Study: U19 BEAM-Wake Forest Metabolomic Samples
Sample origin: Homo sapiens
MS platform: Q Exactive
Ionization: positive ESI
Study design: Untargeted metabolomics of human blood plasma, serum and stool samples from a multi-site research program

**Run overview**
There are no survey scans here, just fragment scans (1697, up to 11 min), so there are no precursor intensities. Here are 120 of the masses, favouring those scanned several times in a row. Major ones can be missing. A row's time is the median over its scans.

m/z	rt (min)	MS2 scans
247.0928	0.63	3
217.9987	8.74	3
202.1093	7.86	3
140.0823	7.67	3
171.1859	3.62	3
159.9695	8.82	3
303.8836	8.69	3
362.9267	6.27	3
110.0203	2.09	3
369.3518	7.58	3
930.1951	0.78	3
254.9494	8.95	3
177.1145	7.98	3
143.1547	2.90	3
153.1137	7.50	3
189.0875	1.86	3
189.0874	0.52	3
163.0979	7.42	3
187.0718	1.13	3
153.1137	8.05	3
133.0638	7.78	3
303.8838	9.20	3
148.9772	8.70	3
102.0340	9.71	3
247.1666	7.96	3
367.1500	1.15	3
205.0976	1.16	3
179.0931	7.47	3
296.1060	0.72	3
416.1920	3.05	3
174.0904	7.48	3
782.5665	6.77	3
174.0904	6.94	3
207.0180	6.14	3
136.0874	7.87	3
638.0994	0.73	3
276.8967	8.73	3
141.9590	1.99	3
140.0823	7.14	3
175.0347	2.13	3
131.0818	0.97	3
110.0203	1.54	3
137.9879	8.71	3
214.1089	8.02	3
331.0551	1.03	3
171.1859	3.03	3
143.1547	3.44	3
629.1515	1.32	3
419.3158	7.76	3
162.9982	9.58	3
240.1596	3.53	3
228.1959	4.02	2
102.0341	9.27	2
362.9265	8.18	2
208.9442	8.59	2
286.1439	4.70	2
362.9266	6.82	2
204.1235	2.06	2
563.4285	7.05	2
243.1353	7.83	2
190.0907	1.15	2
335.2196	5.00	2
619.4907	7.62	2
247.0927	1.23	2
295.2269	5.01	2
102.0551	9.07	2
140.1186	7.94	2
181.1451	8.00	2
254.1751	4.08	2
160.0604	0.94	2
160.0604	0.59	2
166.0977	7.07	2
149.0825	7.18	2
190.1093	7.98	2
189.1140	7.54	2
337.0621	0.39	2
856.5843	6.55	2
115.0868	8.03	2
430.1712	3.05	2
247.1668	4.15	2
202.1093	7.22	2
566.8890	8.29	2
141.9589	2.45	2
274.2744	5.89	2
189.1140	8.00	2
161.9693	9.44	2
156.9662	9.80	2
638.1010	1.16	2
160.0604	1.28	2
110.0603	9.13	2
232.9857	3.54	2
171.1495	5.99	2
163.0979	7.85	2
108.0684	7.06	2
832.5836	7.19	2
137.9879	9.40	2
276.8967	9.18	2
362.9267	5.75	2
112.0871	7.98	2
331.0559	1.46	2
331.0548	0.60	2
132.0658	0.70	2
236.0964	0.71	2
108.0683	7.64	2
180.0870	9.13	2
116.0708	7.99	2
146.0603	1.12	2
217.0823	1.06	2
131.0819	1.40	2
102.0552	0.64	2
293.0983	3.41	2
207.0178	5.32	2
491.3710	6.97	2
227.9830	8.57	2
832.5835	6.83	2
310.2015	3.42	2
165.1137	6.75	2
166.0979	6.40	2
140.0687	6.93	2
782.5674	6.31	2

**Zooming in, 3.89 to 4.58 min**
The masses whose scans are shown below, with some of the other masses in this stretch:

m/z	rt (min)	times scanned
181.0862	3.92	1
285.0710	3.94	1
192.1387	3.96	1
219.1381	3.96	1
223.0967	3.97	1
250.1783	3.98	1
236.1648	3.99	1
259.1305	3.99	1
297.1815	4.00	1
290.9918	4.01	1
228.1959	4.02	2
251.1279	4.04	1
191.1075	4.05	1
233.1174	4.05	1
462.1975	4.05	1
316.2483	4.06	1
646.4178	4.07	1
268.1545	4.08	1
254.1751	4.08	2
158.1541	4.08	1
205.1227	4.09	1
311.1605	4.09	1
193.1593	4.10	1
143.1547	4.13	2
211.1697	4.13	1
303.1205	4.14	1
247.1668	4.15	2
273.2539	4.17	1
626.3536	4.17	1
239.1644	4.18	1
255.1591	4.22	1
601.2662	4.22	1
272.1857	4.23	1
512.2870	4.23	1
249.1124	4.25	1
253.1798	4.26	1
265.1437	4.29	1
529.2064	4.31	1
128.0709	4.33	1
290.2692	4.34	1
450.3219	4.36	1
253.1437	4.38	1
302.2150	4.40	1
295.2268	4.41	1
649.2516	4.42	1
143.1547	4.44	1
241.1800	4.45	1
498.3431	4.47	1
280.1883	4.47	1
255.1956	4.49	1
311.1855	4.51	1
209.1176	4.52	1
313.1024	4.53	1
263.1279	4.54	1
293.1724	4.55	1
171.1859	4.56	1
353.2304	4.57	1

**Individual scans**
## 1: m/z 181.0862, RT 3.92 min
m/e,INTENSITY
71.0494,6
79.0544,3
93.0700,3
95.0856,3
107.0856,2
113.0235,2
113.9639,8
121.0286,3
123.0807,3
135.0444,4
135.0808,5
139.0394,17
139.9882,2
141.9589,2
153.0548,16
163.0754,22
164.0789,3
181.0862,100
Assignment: Ion formula C10H13O3+; adduct and structure open. Confidence 1.00.
Annotated peaks: 181.0862 C10H13O3+ precursor | 163.0754 C10H11O2+ (loss of H2O) | 153.0548 C8H9O3+ (loss of C2H4) | 139.0394 C7H7O3+ (loss of C3H6) | 135.0808 C9H11O+ (loss of CH2O2) | 135.0444 C8H7O2+ (loss of C2H6O) | 123.0807 C8H11O+ (loss of C2H2O2) | 121.0286 C7H5O2+ (loss of C3H8O) | 113.0235 C5H5O3+ (loss of C5H8) | 107.0856 C8H11+ (loss of C2H2O3) | 95.0856 C7H11+ (loss of C3H2O3) | 93.0700 C7H9+ (loss of C3H4O3) | 79.0544 C6H7+ | 71.0494 C4H7O+

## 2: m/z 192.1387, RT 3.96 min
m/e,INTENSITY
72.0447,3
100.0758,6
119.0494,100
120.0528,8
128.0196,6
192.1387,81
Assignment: Ion formula C12H18NO+; adduct and structure open. Confidence 1.00. Likely class: Benzene and substituted derivatives.
Annotated peaks: 192.1387 C12H18NO+ precursor | 119.0494 C8H7O+ (loss of C4H11N) | 100.0758 C5H10NO+ (loss of C7H8)

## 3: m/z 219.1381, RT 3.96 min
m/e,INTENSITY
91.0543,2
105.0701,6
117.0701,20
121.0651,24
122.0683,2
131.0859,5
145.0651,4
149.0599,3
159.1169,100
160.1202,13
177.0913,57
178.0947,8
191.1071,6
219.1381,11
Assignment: Ion formula C14H19O2+; adduct and structure open. Confidence 1.00.
Annotated peaks: 219.1381 C14H19O2+ precursor | 191.1071 C12H15O2+ (loss of C2H4) | 177.0913 C11H13O2+ (loss of C3H6) | 159.1169 C12H15+ (loss of C2H4O2) | 131.0859 C10H11+ (loss of C4H8O2) | 121.0651 C8H9O+ (loss of C6H10O) | 117.0701 C9H9+ | 105.0701 C8H9+

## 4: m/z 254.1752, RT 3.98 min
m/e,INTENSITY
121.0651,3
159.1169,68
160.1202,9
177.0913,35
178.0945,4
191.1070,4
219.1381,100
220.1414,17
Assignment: C14H24NO3+; most likely C14H20O3 as [M+NH4]+. No structure assigned. Confidence 0.99. Likely class: Prenol lipids.
Annotated peaks: 219.1381 C14H19O2+ (loss of H2O + NH3) | 177.0913 C11H13O2+ | 159.1169 C12H15+

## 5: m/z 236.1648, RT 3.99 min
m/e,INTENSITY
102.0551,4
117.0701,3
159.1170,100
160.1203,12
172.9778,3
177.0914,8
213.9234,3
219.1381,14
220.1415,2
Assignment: Ion formula C14H22NO2+; adduct and structure open. Confidence 0.99.
Annotated peaks: 219.1381 C14H19O2+ (loss of NH3) | 177.0914 C11H13O2+ (loss of C3H9N) | 159.1170 C12H15+ (loss of C2H7NO2)

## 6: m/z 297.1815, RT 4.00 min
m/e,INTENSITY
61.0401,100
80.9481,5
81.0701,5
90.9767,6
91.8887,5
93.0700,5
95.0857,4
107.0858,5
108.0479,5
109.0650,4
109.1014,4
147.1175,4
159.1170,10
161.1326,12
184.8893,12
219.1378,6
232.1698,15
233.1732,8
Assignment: Ion formula probably C15H25N2O4+. This ion alone may not settle the call. Confidence 0.52.
Annotated peaks: 219.1378 C14H19O2+ (loss of CH6N2O2) | 161.1326 C12H17+ | 159.1170 C12H15+ | 147.1175 C11H15+ | 109.1014 C8H13+ | 109.0650 C7H9O+ | 107.0858 C8H11+ | 95.0857 C7H11+ | 93.0700 C7H9+ | 81.0701 C6H9+

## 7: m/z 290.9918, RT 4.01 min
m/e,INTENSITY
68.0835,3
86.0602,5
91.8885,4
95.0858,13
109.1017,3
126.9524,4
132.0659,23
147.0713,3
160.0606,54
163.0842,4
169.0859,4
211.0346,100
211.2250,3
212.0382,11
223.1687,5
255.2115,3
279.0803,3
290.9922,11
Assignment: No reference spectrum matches. No confident formula. Losses from the precursor: SO3 to 211.0346.

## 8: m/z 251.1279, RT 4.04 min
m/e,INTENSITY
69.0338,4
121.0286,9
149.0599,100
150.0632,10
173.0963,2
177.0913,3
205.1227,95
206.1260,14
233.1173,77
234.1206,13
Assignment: Ion formula C14H19O4+; adduct and structure open. Confidence 1.00. Likely class: Organooxygen compounds.
Annotated peaks: 233.1173 C14H17O3+ (loss of H2O) | 205.1227 C13H17O2+ (loss of CH2O2) | 149.0599 C9H9O2+ | 121.0286 C7H5O2+

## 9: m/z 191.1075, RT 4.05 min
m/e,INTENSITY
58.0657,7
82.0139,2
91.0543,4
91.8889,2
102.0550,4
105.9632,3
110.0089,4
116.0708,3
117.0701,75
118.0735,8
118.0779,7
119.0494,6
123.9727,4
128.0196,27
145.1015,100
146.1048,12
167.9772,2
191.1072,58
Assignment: Ion formula C12H15O2+; adduct and structure open. Confidence 1.00.
Annotated peaks: 191.1072 C12H15O2+ precursor | 145.1015 C11H13+ (loss of CH2O2) | 119.0494 C8H7O+ (loss of C4H8O) | 117.0701 C9H9+ (loss of C3H6O2) | 91.0543 C7H7+

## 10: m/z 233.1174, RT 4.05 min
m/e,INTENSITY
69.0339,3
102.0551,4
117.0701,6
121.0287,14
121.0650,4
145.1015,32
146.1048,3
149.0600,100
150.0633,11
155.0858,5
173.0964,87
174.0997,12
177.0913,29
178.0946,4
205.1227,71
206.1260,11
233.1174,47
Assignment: Ion formula C14H17O3+; adduct and structure open. Confidence 1.00.
Annotated peaks: 233.1174 C14H17O3+ precursor | 205.1227 C13H17O2+ (loss of CO) | 177.0913 C11H13O2+ (loss of C3H4O) | 173.0964 C12H13O+ (loss of C2H4O2) | 155.0858 C12H11+ (loss of C2H6O3) | 149.0600 C9H9O2+ (loss of C5H8O) | 145.1015 C11H13+ (loss of C3H4O3) | 121.0287 C7H5O2+ | 117.0701 C9H9+

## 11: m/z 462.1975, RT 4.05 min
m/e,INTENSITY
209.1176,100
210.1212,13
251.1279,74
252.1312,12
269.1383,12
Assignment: C20H32NO11+; most likely C20H28O11 as [M+NH4]+. No structure assigned. Confidence 0.99.
Annotated peaks: 269.1383 C14H21O5+ | 251.1279 C14H19O4+ | 209.1176 C12H17O3+

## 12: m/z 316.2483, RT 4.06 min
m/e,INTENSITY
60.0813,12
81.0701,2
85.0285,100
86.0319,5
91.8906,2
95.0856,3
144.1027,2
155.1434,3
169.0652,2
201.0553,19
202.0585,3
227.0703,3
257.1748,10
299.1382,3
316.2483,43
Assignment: CAR 10:0, C17H33NO4, [M+H]+; acylcarnitine by its class-specific fragments.
Annotated peaks: 316.2483 C17H34NO4+ precursor | 257.1748 C14H25O4+ (loss of C3H9N) | 85.0285 C4H5O2+ | 60.0813 C3H10N+

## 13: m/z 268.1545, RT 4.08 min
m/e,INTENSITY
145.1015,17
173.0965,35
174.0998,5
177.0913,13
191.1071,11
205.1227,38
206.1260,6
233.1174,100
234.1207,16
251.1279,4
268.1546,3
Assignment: Ion formula C14H22NO4+; adduct and structure open. Confidence 1.00.
Annotated peaks: 268.1546 C14H22NO4+ precursor | 233.1174 C14H17O3+ (loss of H2O + NH3) | 205.1227 C13H17O2+ (loss of CH5NO2) | 191.1071 C12H15O2+ (loss of C2H7NO2) | 177.0913 C11H13O2+ (loss of C3H9NO2) | 173.0965 C12H13O+ | 145.1015 C11H13+

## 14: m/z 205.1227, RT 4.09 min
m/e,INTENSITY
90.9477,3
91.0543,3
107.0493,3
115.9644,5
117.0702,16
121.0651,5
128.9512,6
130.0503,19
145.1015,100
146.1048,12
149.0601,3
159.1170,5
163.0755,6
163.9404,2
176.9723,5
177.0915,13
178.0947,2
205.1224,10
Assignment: Ion formula C13H17O2+; adduct and structure open. Confidence 1.00.
Annotated peaks: 205.1224 C13H17O2+ precursor | 177.0915 C11H13O2+ (loss of C2H4) | 163.0755 C10H11O2+ (loss of C3H6) | 159.1170 C12H15+ (loss of CH2O2) | 145.1015 C11H13+ (loss of C2H4O2) | 121.0651 C8H9O+ (loss of C5H8O) | 117.0702 C9H9+ (loss of C4H8O2)

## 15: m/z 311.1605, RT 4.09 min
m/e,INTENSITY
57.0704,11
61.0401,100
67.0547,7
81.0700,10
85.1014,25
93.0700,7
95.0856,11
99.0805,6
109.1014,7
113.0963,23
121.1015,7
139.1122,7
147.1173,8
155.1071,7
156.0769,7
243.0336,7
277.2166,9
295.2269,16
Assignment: Ion formula probably C15H23N2O5+. The call may need more than this one scan. Confidence 0.65.
Annotated peaks: 155.1071 C9H15O2+ | 147.1173 C11H15+ | 139.1122 C9H15O+ | 121.1015 C9H13+ | 113.0963 C7H13O+ | 109.1014 C8H13+ | 99.0805 C6H11O+ | 95.0856 C7H11+ | 93.0700 C7H9+ | 85.1014 C6H13+ | 81.0700 C6H9+ | 67.0547 C5H7+ | 57.0704 C4H9+

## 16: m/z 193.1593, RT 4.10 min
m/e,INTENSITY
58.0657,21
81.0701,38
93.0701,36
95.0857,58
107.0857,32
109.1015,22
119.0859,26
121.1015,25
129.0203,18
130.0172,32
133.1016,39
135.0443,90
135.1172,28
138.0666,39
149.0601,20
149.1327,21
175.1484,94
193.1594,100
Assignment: Ion formula C13H21O+; adduct and structure open. Possibly formed in the source. Confidence 0.98.
Annotated peaks: 193.1594 C13H21O+ precursor | 175.1484 C13H19+ (loss of H2O) | 149.1327 C11H17+ (loss of C2H4O) | 135.1172 C10H15+ (loss of C3H6O) | 133.1016 C10H13+ (loss of C3H8O) | 121.1015 C9H13+ (loss of C4H8O) | 119.0859 C9H11+ (loss of C4H10O) | 109.1015 C8H13+ (loss of C5H8O) | 107.0857 C8H11+ (loss of C5H10O) | 95.0857 C7H11+ (loss of C6H10O) | 93.0701 C7H9+ | 81.0701 C6H9+

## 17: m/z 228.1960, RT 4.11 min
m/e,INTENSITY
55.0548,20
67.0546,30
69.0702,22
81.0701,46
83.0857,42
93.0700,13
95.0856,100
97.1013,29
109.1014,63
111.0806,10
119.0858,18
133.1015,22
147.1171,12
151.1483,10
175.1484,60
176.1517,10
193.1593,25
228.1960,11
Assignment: Ion formula C13H26NO2+; adduct and structure open. Confidence 1.00. Likely class: Fatty Acyls.
Annotated peaks: 228.1960 C13H26NO2+ precursor | 193.1593 C13H21O+ (loss of H2O + NH3) | 175.1484 C13H19+ (loss of 2 H2O + NH3) | 151.1483 C11H19+ (loss of C2H7NO2) | 147.1171 C11H15+ | 133.1015 C10H13+ | 119.0858 C9H11+ | 111.0806 C7H11O+ | 109.1014 C8H13+ | 97.1013 C7H13+ | 95.0856 C7H11+ | 93.0700 C7H9+ | 83.0857 C6H11+ | 81.0701 C6H9+ | 69.0702 C5H9+ | 67.0546 C5H7+ | 55.0548 C4H7+

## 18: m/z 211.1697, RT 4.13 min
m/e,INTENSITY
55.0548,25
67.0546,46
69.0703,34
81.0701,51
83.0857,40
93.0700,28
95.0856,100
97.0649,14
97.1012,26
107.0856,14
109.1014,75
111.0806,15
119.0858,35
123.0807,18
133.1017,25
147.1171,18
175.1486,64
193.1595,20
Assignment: Ion formula C13H23O2+; adduct and structure open. Confidence 1.00.
Annotated peaks: 193.1595 C13H21O+ (loss of H2O) | 175.1486 C13H19+ (loss of 2 H2O) | 147.1171 C11H15+ | 133.1017 C10H13+ | 123.0807 C8H11O+ (loss of C5H12O) | 111.0806 C7H11O+ | 109.1014 C8H13+ | 107.0856 C8H11+ | 97.1012 C7H13+ | 97.0649 C6H9O+ | 95.0856 C7H11+ | 93.0700 C7H9+ | 83.0857 C6H11+ | 81.0701 C6H9+ | 69.0703 C5H9+ | 67.0546 C5H7+ | 55.0548 C4H7+

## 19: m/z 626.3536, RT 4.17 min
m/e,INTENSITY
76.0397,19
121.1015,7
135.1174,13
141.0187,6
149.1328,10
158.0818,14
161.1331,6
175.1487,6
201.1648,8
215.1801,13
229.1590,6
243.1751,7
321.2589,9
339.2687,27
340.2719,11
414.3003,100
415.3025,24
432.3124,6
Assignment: C32H52NO11+; most likely C32H51NO11 as [M+H]+. No structure assigned. Confidence 0.93. Likely class: Steroids and steroid derivatives.
Ranked candidates for C32H51NO11 [M+H]+: 0.18 Glycochenodeoxycholic acid 3-glucuronide, CC(CCC(=O)NCC(=O)O)C1CCC2C3C(O)CC4CC(OC5OC(C(=O)O)C(O)C(O)C5O)CCC4(C)C3CCC12C | 0.04 CC(CCC(=O)NCC(=O)O)C1CCC2C3CCC4CC(OC5OC(C(=O)O)C(O)C(O)C5O)CCC4(C)C3CC(O)C12C (in silico) | 0.78 other
Annotated peaks: 432.3124 C26H42NO4+ | 414.3003 C26H40NO3+ | 339.2687 C24H35O+ | 321.2589 C24H33+ | 243.1751 C17H23O+ | 229.1590 C16H21O+ | 215.1801 C16H23+ | 201.1648 C15H21+ | 175.1487 C13H19+ | 161.1331 C12H17+ | 158.0818 C7H12NO3+ | 149.1328 C11H17+ | 141.0187 C6H5O4+ | 135.1174 C10H15+ | 121.1015 C9H13+ | 76.0397 C2H6NO2+

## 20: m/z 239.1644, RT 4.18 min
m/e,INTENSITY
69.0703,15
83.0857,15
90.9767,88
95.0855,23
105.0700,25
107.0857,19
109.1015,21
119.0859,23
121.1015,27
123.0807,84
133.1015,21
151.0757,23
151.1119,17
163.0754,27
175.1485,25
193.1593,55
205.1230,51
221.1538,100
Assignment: C14H23O3+; most likely C14H22O3 as [M+H]+. No structure assigned. Confidence 0.92.
Ranked candidates for C14H22O3 [M+H]+: 0.15 3,4-Dimethyl-5-pentyl-2-furanpropanoic acid, CCCCCc1oc(CCC(=O)O)c(C)c1C | 0.85 other
Annotated peaks: 221.1538 C14H21O2+ (loss of H2O) | 205.1230 C13H17O2+ | 193.1593 C13H21O+ (loss of CH2O2) | 175.1485 C13H19+ (loss of CH2O2 + H2O) | 151.1119 C10H15O+ (loss of C4H8O2) | 151.0757 C9H11O2+ (loss of C5H12O) | 133.1015 C10H13+ | 123.0807 C8H11O+ | 121.1015 C9H13+ | 119.0859 C9H11+ | 109.1015 C8H13+ | 107.0857 C8H11+ | 105.0700 C8H9+ | 95.0855 C7H11+ | 83.0857 C6H11+ | 69.0703 C5H9+

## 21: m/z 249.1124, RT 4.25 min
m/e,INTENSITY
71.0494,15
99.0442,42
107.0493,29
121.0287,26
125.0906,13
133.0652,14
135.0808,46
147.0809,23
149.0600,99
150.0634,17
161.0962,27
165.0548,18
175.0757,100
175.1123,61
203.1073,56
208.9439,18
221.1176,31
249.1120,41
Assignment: C14H17O4+; most likely C14H16O4 as [M+H]+. No structure assigned. Confidence 0.76.
Annotated peaks: 249.1120 C14H17O4+ precursor | 221.1176 C13H17O3+ (loss of CO) | 203.1073 C13H15O2+ (loss of CH2O2) | 175.1123 C12H15O+ (loss of C2H2O3) | 175.0757 C11H11O2+ (loss of C3H6O2) | 165.0548 C9H9O3+ (loss of C5H8O) | 161.0962 C11H13O+ (loss of C3H4O3) | 149.0600 C9H9O2+ | 147.0809 C10H11O+ | 135.0808 C9H11O+ | 133.0652 C9H9O+ | 121.0287 C7H5O2+ | 107.0493 C7H7O+ | 99.0442 C5H7O2+ | 71.0494 C4H7O+

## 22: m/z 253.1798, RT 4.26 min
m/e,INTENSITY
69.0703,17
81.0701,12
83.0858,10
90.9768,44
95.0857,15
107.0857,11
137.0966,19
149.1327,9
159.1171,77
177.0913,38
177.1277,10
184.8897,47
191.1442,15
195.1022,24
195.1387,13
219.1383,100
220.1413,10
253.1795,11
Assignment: Ion formula C15H25O3+; adduct and structure open. Confidence 0.98.
Annotated peaks: 253.1795 C15H25O3+ precursor | 219.1383 C14H19O2+ | 195.1387 C12H19O2+ (loss of C3H6O) | 195.1022 C11H15O3+ (loss of C4H10) | 191.1442 C13H19O+ (loss of C2H6O2) | 177.1277 C12H17O+ (loss of C3H8O2) | 159.1171 C12H15+ | 149.1327 C11H17+ | 137.0966 C9H13O+ | 107.0857 C8H11+ | 95.0857 C7H11+ | 83.0858 C6H11+ | 81.0701 C6H9+ | 69.0703 C5H9+

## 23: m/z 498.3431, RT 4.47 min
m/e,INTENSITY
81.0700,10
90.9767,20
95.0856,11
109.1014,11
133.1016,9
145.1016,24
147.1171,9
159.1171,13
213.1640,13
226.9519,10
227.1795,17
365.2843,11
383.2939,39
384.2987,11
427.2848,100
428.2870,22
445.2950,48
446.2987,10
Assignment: C27H48NO7+; most likely C27H44O7 as [M+NH4]+. No structure assigned. Confidence 0.96. Likely class: Steroids and steroid derivatives.
Ranked candidates for C27H44O7 [M+NH4]+: 0.13 CC(CCCC(C(=O)O)C(=O)O)C1CCC2C3C(O)CC4CC(O)CCC4(C)C3CC(O)C12C (in silico) | 0.87 other
Annotated peaks: 445.2950 C27H41O5+ (loss of 2 H2O + NH3) | 427.2848 C27H39O4+ | 365.2843 C26H37O+ | 227.1795 C17H23+ | 213.1640 C16H21+ | 159.1171 C12H15+ | 147.1171 C11H15+ | 145.1016 C11H13+ | 133.1016 C10H13+ | 109.1014 C8H13+ | 95.0856 C7H11+ | 81.0700 C6H9+

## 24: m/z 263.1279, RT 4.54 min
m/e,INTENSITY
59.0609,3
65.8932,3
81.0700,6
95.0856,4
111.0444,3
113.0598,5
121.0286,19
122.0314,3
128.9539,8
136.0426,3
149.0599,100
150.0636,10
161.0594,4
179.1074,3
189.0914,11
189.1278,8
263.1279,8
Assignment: Ion formula C15H19O4+; adduct and structure open. Confidence 1.00.
Annotated peaks: 263.1279 C15H19O4+ precursor | 189.1278 C13H17O+ (loss of C2H2O3) | 189.0914 C12H13O2+ (loss of C3H6O2) | 161.0594 C10H9O2+ | 149.0599 C9H9O2+ | 121.0286 C7H5O2+ | 113.0598 C6H9O2+ | 95.0856 C7H11+ | 81.0700 C6H9+

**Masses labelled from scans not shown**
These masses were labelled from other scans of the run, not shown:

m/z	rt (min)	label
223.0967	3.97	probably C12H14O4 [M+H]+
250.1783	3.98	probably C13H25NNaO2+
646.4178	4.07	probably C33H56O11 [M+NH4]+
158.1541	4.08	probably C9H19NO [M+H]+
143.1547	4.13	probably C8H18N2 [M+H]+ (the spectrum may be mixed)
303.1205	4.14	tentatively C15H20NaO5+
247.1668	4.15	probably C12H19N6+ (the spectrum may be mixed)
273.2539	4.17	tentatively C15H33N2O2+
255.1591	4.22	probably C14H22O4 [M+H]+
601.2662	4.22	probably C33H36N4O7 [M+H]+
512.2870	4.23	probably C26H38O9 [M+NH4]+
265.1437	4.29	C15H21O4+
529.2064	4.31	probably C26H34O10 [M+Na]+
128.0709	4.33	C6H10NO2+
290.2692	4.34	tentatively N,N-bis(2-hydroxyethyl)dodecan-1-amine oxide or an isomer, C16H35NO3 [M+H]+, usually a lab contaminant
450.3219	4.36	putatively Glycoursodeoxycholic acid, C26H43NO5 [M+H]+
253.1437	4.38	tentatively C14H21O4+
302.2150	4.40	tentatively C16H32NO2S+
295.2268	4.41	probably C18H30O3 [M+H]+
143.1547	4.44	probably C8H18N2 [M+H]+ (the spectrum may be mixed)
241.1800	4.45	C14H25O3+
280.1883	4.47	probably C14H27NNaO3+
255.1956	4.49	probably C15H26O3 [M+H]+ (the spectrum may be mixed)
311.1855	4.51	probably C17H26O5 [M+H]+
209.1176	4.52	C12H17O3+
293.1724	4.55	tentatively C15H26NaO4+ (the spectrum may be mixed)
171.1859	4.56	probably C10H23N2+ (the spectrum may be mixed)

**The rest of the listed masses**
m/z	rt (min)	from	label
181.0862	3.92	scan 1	C10H13O3+
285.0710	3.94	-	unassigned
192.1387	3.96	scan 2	C12H18NO+
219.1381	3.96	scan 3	C14H19O2+
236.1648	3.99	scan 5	C14H22NO2+
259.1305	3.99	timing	probably [M+Na]+ of the molecule that gives 254.1751 (C14H20O3)
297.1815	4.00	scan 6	tentatively C15H25N2O4+
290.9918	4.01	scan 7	unassigned
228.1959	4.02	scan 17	C13H26NO2+
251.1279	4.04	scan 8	C14H19O4+
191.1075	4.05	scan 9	C12H15O2+
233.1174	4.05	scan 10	C14H17O3+
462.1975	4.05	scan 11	probably C20H28O11 [M+NH4]+
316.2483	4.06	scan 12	CAR 10:0, C17H33NO4 [M+H]+
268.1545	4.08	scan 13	C14H22NO4+
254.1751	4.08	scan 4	probably C14H20O3 [M+NH4]+
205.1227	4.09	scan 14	C13H17O2+
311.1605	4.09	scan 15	tentatively C15H23N2O5+
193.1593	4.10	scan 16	C13H21O+
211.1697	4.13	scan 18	C13H23O2+
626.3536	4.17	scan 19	probably C32H51NO11 [M+H]+
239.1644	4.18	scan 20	probably C14H22O3 [M+H]+
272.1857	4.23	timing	probably [M+NH4]+ of the molecule that gives 255.1591 (C14H22O4)
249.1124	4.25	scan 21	probably C14H16O4 [M+H]+
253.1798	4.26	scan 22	C15H25O3+
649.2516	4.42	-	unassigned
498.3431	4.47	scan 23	probably C27H44O7 [M+NH4]+
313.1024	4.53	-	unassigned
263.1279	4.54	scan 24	C15H19O4+
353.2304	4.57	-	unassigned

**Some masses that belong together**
- At 4.08 min, 2 masses probably come from one molecule, C14H20O3: 254.1751 [M+NH4]+ and 259.1305 [M+Na]+.
- At 4.22 min, 2 masses probably come from one molecule, C14H22O4: 255.1591 [M+H]+ and 272.1857 [M+NH4]+.